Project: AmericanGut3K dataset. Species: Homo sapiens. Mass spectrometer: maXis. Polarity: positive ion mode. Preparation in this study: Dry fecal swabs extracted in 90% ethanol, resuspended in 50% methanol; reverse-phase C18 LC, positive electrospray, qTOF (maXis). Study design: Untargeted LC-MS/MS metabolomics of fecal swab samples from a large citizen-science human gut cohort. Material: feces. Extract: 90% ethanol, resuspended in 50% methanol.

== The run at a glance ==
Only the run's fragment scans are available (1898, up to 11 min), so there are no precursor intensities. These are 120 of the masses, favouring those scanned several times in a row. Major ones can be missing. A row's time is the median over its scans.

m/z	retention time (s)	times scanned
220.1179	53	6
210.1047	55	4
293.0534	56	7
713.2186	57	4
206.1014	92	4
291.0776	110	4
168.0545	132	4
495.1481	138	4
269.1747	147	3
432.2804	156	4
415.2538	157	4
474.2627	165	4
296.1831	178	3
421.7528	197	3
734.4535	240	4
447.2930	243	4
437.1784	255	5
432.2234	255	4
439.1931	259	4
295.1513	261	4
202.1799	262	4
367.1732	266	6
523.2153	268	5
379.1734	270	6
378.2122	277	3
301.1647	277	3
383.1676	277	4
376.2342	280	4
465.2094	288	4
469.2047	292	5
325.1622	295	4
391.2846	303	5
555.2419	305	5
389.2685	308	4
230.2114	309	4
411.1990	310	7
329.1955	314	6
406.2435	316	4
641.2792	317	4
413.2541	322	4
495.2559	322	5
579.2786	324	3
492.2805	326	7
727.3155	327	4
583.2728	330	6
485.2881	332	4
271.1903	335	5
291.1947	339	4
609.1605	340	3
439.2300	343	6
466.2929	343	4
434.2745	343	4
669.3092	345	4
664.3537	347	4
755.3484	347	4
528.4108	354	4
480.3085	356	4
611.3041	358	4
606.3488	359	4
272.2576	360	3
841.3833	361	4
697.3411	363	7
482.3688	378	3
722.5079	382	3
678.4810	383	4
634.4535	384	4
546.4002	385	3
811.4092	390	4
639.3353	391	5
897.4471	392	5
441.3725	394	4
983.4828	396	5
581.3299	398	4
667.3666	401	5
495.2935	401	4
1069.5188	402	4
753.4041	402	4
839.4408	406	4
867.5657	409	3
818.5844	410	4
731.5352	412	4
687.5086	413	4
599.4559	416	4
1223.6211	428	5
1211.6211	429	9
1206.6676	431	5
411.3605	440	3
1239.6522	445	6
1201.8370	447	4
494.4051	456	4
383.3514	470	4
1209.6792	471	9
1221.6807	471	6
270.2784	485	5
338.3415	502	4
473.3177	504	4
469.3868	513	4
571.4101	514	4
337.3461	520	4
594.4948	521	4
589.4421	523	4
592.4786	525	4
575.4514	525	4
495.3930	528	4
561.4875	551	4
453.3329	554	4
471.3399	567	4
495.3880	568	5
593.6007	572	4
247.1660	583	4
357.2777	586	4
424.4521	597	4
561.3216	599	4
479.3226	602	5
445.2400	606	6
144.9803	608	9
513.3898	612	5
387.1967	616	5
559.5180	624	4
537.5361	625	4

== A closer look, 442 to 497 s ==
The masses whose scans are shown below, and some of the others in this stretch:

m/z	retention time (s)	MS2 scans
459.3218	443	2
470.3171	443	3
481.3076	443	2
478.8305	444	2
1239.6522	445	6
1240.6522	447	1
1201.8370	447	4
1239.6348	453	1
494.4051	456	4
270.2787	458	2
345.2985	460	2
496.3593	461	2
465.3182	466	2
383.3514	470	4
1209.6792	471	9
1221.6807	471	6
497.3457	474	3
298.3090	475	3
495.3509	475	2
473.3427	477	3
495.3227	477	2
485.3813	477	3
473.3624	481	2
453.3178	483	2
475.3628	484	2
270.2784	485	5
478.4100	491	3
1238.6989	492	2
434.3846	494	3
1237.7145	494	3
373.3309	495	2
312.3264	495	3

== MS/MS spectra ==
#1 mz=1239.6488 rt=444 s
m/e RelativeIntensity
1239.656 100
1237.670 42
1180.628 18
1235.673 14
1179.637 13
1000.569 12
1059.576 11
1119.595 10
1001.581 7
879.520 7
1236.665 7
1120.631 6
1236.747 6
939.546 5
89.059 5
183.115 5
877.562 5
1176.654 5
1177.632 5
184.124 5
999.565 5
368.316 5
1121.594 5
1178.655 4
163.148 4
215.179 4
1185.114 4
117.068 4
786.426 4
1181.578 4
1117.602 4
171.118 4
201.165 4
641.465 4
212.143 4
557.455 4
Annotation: Low-mass fragments fit 163.148 C12H19+, 89.059 C4H9O2+. No formula scored well. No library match.

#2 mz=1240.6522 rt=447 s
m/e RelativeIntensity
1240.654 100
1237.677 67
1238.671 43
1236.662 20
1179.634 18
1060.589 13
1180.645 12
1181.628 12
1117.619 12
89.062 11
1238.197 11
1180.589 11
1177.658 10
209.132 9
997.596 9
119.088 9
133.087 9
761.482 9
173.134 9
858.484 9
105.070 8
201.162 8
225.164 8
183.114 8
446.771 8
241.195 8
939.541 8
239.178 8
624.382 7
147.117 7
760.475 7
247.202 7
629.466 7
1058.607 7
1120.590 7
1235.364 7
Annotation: Neutral losses: C6H12O6 to 1060.589. Low-mass fragments fit 147.117 C11H15+, 105.070 C8H9+. No formula scored well. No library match.

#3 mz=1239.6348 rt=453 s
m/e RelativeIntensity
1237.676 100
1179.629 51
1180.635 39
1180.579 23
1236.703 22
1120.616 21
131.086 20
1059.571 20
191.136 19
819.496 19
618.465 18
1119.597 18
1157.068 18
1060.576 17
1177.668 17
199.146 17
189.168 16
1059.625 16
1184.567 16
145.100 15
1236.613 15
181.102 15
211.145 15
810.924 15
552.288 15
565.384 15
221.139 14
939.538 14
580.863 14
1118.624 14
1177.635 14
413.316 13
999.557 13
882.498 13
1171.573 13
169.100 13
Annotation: Best ion formula, uncertain: C59H99O27+.

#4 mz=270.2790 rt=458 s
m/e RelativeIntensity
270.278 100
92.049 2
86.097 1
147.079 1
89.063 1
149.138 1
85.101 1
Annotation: Best ion formula, uncertain: C17H36NO+.

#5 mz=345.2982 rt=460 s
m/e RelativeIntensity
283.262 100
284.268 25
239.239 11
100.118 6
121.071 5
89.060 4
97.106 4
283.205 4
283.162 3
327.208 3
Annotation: Tentatively 2-(2-hydroxyethoxy)ethyl hexadecanoate, CCCCCCCCCCCCCCCC(=O)OCCOCCO or a related isomer (C20H40O4, [M+H]+). (p = 0.60). Class: Fatty Acyls. This scan alone may not settle the call.
Peaks:
  283.262 C18H35O2+

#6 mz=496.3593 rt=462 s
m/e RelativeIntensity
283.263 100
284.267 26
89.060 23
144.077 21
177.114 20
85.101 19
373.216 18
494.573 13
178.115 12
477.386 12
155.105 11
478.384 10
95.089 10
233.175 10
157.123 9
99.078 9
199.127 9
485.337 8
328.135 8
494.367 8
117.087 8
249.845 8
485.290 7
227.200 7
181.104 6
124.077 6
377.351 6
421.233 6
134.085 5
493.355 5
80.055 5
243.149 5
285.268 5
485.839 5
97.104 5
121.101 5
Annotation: Low-mass fragments fit 121.101 C9H13+, 89.060 C4H9O2+, 85.101 C6H13+. No formula scored well. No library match.

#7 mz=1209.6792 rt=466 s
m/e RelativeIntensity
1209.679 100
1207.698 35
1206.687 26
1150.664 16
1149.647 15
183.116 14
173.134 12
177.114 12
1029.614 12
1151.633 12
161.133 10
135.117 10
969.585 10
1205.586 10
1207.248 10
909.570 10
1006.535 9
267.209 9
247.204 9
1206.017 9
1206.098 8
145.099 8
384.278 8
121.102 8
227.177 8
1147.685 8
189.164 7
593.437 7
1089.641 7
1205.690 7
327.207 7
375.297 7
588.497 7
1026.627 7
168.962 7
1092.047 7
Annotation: Neutral losses: C6H12O6 to 1029.614. Low-mass fragments fit 161.133 C12H17+, 135.117 C10H15+. No formula scored well. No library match.

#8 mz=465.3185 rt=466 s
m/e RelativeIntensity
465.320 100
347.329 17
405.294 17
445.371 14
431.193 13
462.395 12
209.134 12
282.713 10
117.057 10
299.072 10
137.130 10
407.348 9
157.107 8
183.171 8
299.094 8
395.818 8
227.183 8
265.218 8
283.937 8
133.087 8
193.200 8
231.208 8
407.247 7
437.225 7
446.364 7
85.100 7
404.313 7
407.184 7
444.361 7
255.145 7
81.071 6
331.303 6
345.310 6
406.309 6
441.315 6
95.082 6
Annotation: Best ion formula, uncertain: C25H46NaO6+. This scan alone may not settle the call.

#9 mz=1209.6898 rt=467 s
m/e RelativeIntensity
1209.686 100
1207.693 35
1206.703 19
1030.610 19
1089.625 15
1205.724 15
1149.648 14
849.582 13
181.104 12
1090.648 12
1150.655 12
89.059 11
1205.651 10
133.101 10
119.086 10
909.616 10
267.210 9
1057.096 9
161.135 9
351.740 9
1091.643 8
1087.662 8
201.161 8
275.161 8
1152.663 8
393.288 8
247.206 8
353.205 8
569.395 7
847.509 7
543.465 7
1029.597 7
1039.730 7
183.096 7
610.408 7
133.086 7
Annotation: Low-mass fragments fit 89.059 C4H9O2+. No formula scored well. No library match.

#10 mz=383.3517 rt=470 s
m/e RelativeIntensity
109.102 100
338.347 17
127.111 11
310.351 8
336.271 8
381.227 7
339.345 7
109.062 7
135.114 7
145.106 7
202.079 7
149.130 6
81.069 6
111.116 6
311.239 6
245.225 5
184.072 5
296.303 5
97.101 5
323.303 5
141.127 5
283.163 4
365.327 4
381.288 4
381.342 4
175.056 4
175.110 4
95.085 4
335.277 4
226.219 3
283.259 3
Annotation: Ion C24H47O3+, likely [M+H]+ of C24H46O3; structure open. (p = 0.76).
Peaks:
  141.127 C9H17O+
  127.111 C8H15O+
  111.116 C8H15+
  109.102 C8H13+
  97.101 C7H13+
  81.069 C6H9+

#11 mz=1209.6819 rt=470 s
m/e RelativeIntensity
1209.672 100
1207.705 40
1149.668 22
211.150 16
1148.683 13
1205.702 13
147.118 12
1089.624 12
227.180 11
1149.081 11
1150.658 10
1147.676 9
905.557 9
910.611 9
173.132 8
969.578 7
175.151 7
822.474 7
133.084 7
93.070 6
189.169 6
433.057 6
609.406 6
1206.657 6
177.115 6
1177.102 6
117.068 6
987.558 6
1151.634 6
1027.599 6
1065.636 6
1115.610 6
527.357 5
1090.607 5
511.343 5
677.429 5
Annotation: Low-mass fragments fit 173.132 C13H17+, 93.070 C7H9+. No formula scored well. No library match.

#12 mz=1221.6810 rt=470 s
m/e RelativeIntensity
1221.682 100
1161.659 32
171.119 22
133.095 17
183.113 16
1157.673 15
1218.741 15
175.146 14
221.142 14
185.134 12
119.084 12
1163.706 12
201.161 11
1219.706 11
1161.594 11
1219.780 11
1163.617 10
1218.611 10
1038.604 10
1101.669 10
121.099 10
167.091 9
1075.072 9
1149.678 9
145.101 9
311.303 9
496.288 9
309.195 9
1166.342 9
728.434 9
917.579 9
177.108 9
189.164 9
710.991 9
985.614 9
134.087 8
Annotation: Neutral losses: C2H4O2 to 1161.659. Low-mass fragments fit 145.101 C11H13+. No formula scored well. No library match.

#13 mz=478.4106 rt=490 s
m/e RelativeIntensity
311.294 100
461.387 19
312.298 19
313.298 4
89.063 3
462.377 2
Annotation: Composition C26H56NO6+; not identified further. Much of the strong signal is not assigned to this ion.

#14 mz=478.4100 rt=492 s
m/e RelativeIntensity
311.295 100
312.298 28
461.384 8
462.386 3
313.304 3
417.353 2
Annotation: Composition C26H56NO6+; not identified further. Much of the strong signal is not assigned to this ion.

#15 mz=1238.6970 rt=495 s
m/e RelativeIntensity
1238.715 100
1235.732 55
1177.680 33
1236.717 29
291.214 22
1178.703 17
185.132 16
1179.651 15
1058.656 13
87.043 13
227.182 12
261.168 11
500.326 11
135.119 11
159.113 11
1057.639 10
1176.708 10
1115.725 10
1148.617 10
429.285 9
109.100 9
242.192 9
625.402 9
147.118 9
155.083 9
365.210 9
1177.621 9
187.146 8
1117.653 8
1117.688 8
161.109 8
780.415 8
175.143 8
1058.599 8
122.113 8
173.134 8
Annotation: Low-mass fragments fit 109.100 C8H13+, 87.043 C4H7O2+. No formula scored well. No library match.

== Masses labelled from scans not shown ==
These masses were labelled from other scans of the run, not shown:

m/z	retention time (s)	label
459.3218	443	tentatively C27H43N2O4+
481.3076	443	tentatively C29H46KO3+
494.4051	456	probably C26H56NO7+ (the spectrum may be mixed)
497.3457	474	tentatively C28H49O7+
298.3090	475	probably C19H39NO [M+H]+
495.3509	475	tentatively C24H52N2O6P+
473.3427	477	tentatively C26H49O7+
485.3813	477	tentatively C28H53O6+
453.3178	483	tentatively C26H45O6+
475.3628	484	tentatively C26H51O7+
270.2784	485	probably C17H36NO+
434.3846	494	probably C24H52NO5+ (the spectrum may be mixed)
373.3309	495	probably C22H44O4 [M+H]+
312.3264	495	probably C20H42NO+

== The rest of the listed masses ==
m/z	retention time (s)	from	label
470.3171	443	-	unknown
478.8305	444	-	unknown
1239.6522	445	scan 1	unknown
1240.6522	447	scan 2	unknown
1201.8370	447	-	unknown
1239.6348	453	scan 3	tentatively C59H99O27+
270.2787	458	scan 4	tentatively C17H36NO+
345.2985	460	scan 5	tentatively 2-(2-hydroxyethoxy)ethyl hexadecanoate or an isomer, C20H40O4 [M+H]+, usually a lab contaminant
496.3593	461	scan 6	unknown
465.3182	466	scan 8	tentatively C25H46NaO6+
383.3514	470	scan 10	probably C24H46O3 [M+H]+
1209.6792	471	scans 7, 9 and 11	unknown
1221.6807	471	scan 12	unknown
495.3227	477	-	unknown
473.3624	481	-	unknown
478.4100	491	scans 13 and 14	probably C26H56NO6+ (the spectrum may be mixed)
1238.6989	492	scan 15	unknown
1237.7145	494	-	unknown